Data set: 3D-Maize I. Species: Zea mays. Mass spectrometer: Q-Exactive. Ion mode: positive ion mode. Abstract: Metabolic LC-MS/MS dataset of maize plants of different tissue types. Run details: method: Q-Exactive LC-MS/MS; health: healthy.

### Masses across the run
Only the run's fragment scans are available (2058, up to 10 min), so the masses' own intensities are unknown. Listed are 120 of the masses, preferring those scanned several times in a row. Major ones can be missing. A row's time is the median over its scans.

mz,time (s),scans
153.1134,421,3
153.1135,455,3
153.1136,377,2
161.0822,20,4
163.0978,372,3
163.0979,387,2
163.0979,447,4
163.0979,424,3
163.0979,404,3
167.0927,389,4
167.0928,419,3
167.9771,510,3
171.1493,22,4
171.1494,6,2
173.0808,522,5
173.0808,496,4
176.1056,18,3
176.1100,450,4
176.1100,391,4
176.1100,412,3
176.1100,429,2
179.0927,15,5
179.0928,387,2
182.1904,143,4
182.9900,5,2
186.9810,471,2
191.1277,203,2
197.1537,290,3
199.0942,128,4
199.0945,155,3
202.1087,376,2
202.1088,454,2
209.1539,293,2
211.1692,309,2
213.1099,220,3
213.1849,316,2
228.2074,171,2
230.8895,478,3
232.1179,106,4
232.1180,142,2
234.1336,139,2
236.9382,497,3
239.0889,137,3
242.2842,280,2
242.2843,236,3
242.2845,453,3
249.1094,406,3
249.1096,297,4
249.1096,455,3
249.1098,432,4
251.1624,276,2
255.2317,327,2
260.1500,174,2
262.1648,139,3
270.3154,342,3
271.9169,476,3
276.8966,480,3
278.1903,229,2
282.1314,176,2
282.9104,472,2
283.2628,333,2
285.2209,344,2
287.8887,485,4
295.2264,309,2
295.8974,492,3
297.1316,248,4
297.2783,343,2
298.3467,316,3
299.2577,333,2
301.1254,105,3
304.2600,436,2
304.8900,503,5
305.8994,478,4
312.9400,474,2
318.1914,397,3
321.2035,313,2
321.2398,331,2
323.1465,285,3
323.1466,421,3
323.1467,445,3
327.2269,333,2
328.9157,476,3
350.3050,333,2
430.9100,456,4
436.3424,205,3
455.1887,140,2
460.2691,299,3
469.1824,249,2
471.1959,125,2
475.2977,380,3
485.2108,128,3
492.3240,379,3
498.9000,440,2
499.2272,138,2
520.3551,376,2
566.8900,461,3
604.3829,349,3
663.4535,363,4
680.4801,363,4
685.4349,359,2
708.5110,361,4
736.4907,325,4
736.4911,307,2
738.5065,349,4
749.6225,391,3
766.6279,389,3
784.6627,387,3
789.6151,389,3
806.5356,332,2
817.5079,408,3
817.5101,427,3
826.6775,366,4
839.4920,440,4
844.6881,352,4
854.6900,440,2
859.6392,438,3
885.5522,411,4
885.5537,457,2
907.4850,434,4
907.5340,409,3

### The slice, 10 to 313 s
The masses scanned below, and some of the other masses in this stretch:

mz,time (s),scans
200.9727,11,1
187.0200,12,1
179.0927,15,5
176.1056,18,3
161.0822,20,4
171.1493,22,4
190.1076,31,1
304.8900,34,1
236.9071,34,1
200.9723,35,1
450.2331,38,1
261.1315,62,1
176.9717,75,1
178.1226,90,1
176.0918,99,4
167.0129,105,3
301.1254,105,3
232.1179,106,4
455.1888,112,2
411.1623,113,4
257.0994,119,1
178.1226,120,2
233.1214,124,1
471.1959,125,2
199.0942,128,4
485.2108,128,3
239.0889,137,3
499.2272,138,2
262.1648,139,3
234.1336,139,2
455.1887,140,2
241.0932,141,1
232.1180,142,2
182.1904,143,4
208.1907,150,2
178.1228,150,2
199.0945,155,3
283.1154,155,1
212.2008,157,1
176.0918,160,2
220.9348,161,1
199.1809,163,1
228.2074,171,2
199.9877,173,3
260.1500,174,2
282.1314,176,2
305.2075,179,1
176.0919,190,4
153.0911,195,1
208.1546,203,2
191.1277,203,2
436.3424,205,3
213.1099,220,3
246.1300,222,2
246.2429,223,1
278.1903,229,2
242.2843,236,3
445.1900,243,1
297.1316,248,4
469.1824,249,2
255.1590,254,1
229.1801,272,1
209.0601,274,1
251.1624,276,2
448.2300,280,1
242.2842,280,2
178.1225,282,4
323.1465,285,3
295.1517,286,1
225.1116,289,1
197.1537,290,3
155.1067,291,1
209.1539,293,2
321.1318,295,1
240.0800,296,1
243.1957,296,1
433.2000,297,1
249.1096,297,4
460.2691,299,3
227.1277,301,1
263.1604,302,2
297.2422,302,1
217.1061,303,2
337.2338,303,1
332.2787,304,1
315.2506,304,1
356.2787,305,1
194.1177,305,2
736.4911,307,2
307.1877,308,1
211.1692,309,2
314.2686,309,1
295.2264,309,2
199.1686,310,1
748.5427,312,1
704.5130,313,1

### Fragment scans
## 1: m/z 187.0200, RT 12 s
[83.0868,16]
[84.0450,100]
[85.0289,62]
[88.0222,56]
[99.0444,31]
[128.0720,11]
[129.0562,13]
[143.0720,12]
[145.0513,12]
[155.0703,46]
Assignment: By mass alone: 85.0289 C4H5O2+.

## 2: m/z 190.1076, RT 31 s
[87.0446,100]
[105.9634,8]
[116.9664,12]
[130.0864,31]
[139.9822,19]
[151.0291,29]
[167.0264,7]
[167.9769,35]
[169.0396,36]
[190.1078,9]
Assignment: Ion formula C8H16NO4+; adduct and structure open. A better scan would help confirm this. Much of the strong signal is not assigned to this ion.

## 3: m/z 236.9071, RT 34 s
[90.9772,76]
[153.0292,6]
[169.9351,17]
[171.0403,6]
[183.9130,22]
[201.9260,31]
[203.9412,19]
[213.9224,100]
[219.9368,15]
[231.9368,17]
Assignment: Reads as inorganic or metal-containing ion. Confidence 0.80.

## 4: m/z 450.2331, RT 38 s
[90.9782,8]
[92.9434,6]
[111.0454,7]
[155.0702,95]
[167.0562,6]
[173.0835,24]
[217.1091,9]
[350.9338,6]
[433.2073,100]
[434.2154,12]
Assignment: Ion formula C20H36NO10+; adduct and structure open. Confidence 0.99. Class: Carboxylic acids and derivatives.
Annotated peaks:
  155.0702 = C8H11O3+
  167.0562 = C5H11O6+
  173.0835 = C11H11NO+•
  433.2073 = C20H33O10+
  434.2154 = C20H34O10+•

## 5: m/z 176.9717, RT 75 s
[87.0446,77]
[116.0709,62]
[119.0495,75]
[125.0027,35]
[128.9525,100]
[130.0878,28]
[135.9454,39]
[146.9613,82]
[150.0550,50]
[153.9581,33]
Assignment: Mass differences fit CH2O to 146.9613.

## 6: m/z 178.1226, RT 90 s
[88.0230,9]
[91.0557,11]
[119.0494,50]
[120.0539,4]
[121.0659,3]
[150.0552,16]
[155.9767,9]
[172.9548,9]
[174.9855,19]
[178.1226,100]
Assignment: Ion formula C11H16NO+; adduct and structure open.

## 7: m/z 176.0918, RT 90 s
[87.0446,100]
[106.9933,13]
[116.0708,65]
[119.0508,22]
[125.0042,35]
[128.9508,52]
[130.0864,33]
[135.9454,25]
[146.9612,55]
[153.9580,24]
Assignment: Ion C7H14NO4+, likely [M+H]+ of C7H13NO4; structure open. Much of the strong signal is not assigned to this ion.

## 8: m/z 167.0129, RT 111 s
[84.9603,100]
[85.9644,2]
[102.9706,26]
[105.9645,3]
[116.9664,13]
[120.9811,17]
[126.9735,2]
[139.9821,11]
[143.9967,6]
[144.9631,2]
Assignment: Reads as inorganic or metal-containing ion. Confidence 0.80.

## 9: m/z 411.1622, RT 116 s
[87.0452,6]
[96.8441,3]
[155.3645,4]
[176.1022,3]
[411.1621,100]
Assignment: Ion formula C18H28NaO9+; adduct and structure open. A better scan would help confirm this.

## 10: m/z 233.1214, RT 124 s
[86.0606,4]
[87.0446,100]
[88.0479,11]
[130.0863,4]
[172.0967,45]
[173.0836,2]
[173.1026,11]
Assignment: Ion C10H18NO5+, likely [M+H]+ of C10H17NO5; structure open. Confidence 0.91. Class: Carboxylic acids and derivatives. What was isolated is the M+1 isotope of that ion.

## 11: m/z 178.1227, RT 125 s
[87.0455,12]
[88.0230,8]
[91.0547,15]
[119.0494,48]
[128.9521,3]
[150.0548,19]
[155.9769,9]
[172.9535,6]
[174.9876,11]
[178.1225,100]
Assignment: Ion formula C11H16NO+; adduct and structure open.

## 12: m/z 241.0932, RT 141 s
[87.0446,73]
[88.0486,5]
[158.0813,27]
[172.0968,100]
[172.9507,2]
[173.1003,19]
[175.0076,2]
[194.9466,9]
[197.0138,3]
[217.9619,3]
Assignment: By mass alone: 158.0813 C7H12NO3+, 87.0446 C4H7O2+.

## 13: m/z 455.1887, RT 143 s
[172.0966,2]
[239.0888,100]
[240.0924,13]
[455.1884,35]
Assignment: Ion formula C20H32NaO10+; adduct and structure open. Confidence 0.93. Class: Carboxylic acids and derivatives. Another ion of the same compound would help confirm this.
Annotated peaks:
  239.0888 = C10H16NaO5+
  455.1884 = C20H32NaO10+ (precursor)

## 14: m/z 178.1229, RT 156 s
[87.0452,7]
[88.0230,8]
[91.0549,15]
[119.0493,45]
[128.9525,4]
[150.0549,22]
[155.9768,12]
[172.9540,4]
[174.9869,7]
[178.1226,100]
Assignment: Ion formula C11H16NO+; adduct and structure open. Confidence 0.99.
Annotated peaks:
  91.0549 = C7H7+
  119.0493 = C8H7O+
  178.1226 = C11H16NO+ (precursor)
Ranked candidates for C11H16NO [M]+:
  10% [(E)-2-(4-hydroxyphenyl)ethenyl]-trimethylazanium, C[N+](C)(C)C=Cc1ccc(O)cc1
  4% trimethyl(phenacyl)azanium, C[N+](C)(C)CC(=O)c1ccccc1
  86% something else

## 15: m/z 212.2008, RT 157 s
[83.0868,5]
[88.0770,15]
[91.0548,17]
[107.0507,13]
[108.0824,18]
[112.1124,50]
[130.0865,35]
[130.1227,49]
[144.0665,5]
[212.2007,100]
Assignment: Ion C13H26NO+, likely [M+H]+ of C13H25NO; structure open. Confidence 0.90.
Annotated peaks:
  83.0868 = C6H11+
  91.0548 = C7H7+
  112.1124 = C7H14N+
  130.1227 = C7H16NO+
  212.2007 = C13H26NO+ (precursor)

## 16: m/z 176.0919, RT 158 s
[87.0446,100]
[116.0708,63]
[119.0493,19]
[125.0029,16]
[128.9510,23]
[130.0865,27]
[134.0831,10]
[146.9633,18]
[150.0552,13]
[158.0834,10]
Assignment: Ion C7H14NO4+, likely [M+H]+ of C7H13NO4; structure open. Confidence 0.98. Class: Carboxylic acids and derivatives.
Annotated peaks:
  87.0446 = C4H7O2+
  116.0708 = C5H10NO2+
  130.0865 = C6H12NO2+

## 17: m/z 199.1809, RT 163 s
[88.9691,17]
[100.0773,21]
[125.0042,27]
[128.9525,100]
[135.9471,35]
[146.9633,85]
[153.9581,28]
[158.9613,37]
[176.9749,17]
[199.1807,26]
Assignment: Best ion formula, uncertain: C11H23N2O+. The call may need more than this one scan. Much of the strong signal is not assigned to this ion.

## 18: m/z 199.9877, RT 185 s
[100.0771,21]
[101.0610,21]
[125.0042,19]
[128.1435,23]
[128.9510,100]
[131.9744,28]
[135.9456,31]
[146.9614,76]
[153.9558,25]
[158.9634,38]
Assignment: Reads as inorganic or metal-containing ion. Confidence 0.80.

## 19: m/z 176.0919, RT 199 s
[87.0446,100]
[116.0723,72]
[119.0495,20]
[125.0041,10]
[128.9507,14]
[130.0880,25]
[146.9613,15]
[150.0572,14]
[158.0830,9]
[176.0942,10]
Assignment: Ion formula C7H14NO4+; adduct and structure open. Much of the strong signal is not assigned to this ion.

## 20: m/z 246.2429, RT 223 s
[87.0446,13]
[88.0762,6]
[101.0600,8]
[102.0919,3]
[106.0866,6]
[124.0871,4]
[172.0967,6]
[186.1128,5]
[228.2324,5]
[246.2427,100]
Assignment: Ion formula C14H32NO2+; adduct and structure open. Confidence 0.97. Class: Fatty Acyls.
Annotated peaks:
  87.0446 = C4H7O2+
  101.0600 = C5H9O2+
  228.2324 = C14H30NO+
  246.2427 = C14H32NO2+ (precursor)

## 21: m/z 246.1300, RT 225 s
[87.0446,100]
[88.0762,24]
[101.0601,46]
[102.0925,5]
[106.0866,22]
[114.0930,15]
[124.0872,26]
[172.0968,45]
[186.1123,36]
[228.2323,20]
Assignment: By mass alone: 106.0866 C4H12NO2+, 88.0762 C4H10NO+.

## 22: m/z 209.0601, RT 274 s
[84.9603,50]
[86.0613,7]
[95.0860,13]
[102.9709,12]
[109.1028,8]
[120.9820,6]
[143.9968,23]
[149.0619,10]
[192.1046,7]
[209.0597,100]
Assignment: No annotation.

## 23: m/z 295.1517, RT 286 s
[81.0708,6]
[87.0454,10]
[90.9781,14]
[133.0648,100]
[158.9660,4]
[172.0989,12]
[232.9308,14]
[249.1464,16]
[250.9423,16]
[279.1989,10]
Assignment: Mass differences fit CH2O2 to 249.1464.

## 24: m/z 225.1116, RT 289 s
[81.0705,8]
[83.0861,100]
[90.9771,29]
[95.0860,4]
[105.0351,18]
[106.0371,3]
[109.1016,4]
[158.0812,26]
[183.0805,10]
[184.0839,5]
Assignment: Ion C12H17O4+, likely [M+H]+ of C12H16O4; structure open. Confidence 0.78.
Annotated peaks:
  81.0705 = C6H9+
  83.0861 = C6H11+

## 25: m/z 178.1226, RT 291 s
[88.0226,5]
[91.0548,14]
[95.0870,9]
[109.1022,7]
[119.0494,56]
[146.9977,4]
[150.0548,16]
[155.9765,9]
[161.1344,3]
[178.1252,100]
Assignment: Candidate ion formulas, none certain: C11H16NO+ 0.16. Mass differences fit C3H9N to 119.0494. By mass alone: 91.0548 C7H7+. Often a marker: 91.0548 (benzyl or tropylium); isomers are possible.

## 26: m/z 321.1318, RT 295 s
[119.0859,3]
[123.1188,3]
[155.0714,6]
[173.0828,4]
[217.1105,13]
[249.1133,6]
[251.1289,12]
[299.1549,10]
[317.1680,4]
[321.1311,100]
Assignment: Best ion formula, uncertain: C15H22NaO6+. A better scan would help confirm this.

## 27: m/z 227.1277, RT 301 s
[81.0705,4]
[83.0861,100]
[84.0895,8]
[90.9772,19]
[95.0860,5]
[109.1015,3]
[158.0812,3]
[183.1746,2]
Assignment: [M+H]+ of C12H18O4; a weak lead is 1,6-Bis(acryloyloxy)hexane, C=CC(=O)OCCCCCCOC(=O)C=C or something close to it. Confidence 0.54.
Annotated peaks:
  83.0861 = C6H11+
  95.0860 = C7H11+
Ranked candidates for C12H18O4 [M+H]+:
  46% 1,6-Bis(acryloyloxy)hexane, C=CC(=O)OCCCCCCOC(=O)C=C
  8% (3-methyl-5-prop-2-enoyloxypentyl) prop-2-enoate, C=CC(=O)OCCC(C)CCOC(=O)C=C
  4% 5-prop-2-enoyloxyhexyl prop-2-enoate, C=CC(=O)OCCCCC(C)OC(=O)C=C
  4% 2-prop-2-enoyloxyhexyl prop-2-enoate, C=CC(=O)OCC(CCCC)OC(=O)C=C
  38% something else

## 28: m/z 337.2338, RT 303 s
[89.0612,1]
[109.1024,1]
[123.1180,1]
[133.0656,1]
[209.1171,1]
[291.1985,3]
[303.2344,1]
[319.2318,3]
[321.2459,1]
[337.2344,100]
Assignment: Best ion formula, uncertain: C18H34NaO4+. A better scan would help confirm this.

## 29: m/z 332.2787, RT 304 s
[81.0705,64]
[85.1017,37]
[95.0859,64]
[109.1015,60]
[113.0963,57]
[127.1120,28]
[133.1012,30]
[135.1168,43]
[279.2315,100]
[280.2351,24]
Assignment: Ion C18H38NO4+, likely [M+NH4]+ of C18H34O4; structure open. Confidence 0.75.
Annotated peaks:
  81.0705 = C6H9+
  85.1017 = C6H13+
  95.0859 = C7H11+
  109.1015 = C8H13+
  113.0963 = C7H13O+
  127.1120 = C8H15O+
  133.1012 = C10H13+
  135.1168 = C10H15+

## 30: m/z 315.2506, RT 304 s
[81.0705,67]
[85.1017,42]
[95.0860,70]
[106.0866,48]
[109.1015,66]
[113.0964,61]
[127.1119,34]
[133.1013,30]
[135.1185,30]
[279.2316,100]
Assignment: Mass differences fit 2 H2O to 279.2316. By mass alone: 113.0964 C7H13O+, 109.1015 C8H13+, 106.0866 C4H12NO2+, 95.0860 C7H11+, 85.1017 C6H13+, 81.0705 C6H9+.

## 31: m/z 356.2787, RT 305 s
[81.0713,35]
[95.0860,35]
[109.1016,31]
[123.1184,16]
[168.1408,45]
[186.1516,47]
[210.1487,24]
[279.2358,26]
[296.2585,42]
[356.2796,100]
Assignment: Ion formula C20H38NO4+; adduct and structure open. A better scan would help confirm this.

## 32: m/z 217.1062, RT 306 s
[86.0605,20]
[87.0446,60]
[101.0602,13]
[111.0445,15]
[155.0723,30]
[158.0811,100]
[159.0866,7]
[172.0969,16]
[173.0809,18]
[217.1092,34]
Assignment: Best ion formula, uncertain: C10H17O5+. May be an in-source fragment. Much of the strong signal is not assigned to this ion.

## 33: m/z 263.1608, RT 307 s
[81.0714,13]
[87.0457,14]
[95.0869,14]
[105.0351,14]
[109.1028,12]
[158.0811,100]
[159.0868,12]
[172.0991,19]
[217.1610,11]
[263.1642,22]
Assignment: Best ion formula, uncertain: C11H23N2O5+. A better scan would help confirm this. Confidence 0.78.
Annotated peaks:
  158.0811 = C7H12NO3+
  172.0991 = C11H12N2+•

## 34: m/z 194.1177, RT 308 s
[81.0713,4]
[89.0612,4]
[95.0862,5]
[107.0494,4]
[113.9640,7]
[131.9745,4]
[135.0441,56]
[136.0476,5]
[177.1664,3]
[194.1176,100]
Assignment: Ion formula C11H16NO2+; adduct and structure open. A better scan would help confirm this. Confidence 0.96.
Annotated peaks:
  95.0862 = C7H11+
  107.0494 = C7H7O+
  135.0441 = C8H7O2+
  194.1176 = C11H16NO2+ (precursor)

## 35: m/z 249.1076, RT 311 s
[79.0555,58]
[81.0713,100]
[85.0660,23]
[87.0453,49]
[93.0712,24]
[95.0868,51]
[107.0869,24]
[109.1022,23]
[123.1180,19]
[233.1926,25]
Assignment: Comes out with scan 27, and the two masses fit one molecule, C12H18O4, as [M+H]+ there and [M+Na]+ here. Without that clue: Unassigned.

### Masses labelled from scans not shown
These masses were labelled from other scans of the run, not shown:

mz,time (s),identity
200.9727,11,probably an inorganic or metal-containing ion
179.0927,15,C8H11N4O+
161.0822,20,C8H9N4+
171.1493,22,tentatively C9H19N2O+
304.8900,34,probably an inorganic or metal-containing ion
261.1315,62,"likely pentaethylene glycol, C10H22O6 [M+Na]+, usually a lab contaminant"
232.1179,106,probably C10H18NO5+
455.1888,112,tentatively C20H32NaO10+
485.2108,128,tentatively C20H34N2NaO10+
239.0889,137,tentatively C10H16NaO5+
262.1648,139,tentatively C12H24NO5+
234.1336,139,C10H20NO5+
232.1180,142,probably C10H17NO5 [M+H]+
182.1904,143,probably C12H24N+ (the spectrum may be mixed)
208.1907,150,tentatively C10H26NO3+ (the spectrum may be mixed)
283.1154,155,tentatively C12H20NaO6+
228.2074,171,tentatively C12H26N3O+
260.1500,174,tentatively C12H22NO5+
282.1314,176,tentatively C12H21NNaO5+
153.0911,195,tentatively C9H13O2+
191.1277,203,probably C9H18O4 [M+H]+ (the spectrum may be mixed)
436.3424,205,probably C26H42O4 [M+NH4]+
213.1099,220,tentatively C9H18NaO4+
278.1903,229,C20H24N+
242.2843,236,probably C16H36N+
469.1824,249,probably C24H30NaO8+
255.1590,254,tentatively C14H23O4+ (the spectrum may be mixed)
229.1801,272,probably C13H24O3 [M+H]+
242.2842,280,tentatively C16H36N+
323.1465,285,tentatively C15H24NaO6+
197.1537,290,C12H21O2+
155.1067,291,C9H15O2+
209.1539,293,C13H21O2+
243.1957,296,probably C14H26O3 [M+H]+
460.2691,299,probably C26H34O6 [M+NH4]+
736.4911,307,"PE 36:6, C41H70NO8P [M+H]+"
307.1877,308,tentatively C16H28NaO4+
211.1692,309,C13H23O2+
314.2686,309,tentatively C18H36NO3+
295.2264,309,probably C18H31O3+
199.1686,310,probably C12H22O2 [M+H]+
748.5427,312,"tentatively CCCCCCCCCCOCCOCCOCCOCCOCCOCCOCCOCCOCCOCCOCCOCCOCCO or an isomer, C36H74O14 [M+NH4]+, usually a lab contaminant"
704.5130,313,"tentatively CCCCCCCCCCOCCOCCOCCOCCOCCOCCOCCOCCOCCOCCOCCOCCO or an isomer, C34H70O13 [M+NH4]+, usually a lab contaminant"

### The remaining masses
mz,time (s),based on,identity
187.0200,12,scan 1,unknown
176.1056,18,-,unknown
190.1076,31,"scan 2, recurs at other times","probably C8H16NO4+ (the spectrum may be mixed) (perhaps background, or a peak's tail)"
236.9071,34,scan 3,probably an inorganic or metal-containing ion
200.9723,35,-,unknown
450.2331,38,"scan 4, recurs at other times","C20H36NO10+ (perhaps background, or a peak's tail)"
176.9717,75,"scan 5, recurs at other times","unknown (perhaps background, or a peak's tail)"
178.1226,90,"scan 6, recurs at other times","probably C11H16NO+ (perhaps background, or a peak's tail)"
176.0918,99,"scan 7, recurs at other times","probably C7H13NO4 [M+H]+ (the spectrum may be mixed) (perhaps background, or a peak's tail)"
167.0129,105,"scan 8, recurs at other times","probably an inorganic or metal-containing ion (perhaps background, or a peak's tail)"
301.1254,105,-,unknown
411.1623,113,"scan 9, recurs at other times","probably C18H28NaO9+ (perhaps background, or a peak's tail)"
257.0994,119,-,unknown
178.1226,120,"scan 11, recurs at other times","probably C11H16NO+ (perhaps background, or a peak's tail)"
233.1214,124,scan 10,perhaps an isotope peak of C10H18NO5+
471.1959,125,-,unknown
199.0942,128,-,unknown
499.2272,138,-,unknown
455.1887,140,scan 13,probably C20H32NaO10+
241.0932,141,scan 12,unknown
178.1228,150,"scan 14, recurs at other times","C11H16NO+ (perhaps background, or a peak's tail)"
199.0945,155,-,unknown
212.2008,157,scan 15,probably C13H25NO [M+H]+
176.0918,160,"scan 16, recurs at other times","probably C7H13NO4 [M+H]+ (perhaps background, or a peak's tail)"
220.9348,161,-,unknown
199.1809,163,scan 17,tentatively C11H23N2O+ (the spectrum may be mixed)
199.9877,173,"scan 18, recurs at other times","probably an inorganic or metal-containing ion (perhaps background, or a peak's tail)"
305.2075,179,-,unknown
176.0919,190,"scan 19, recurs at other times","probably C7H14NO4+ (the spectrum may be mixed) (perhaps background, or a peak's tail)"
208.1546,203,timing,probably [M+NH4]+ of the molecule that gives 191.1277 (C9H18O4)
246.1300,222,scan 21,unknown
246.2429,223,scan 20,C14H32NO2+
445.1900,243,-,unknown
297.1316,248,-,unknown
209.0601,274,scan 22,unknown
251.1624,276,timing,probably [M+Na]+ of the molecule that gives 229.1801 (C13H24O3)
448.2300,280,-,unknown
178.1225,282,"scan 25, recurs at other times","unknown (perhaps background, or a peak's tail)"
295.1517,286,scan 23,unknown
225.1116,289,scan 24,probably C12H16O4 [M+H]+
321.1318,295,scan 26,tentatively C15H22NaO6+
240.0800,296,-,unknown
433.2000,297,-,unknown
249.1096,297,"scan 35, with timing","probably [M+Na]+ of the molecule that gives 227.1277 (tentatively 1,6-Bis(acryloyloxy)hexane or an isomer), usually a lab contaminant"
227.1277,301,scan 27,"tentatively 1,6-Bis(acryloyloxy)hexane or an isomer, C12H18O4 [M+H]+, usually a lab contaminant"
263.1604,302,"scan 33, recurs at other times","tentatively C11H23N2O5+ (perhaps background, or a peak's tail)"
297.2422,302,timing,probably [M+H-H2O]+ of the molecule that gives 332.2787 (C18H34O4)
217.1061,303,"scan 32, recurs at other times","tentatively C10H17O5+ (the spectrum may be mixed) (perhaps background, or a peak's tail)"
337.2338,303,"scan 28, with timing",probably [M+Na]+ of the molecule that gives 332.2787 (C18H34O4)
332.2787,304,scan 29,probably C18H34O4 [M+NH4]+
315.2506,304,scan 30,unknown
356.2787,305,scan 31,probably C20H38NO4+
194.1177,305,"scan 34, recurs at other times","probably C11H16NO2+ (perhaps background, or a peak's tail)"

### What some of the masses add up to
- At 203 s, 2 masses probably come from one molecule, C9H18O4: 191.1277 [M+H]+ and 208.1546 [M+NH4]+.
- At 272 s, 2 masses probably come from one molecule, C13H24O3: 229.1801 [M+H]+ and 251.1624 [M+Na]+.
- At 301 s, 2 masses probably come from one molecule, tentatively 1,6-Bis(acryloyloxy)hexane or an isomer (C12H18O4), usually a lab contaminant: 227.1277 [M+H]+ and 249.1096 [M+Na]+.
- At 304 s, 3 masses probably come from one molecule, C18H34O4: 332.2787 [M+NH4]+, 337.2338 [M+Na]+ and 297.2422 [M+H-H2O]+.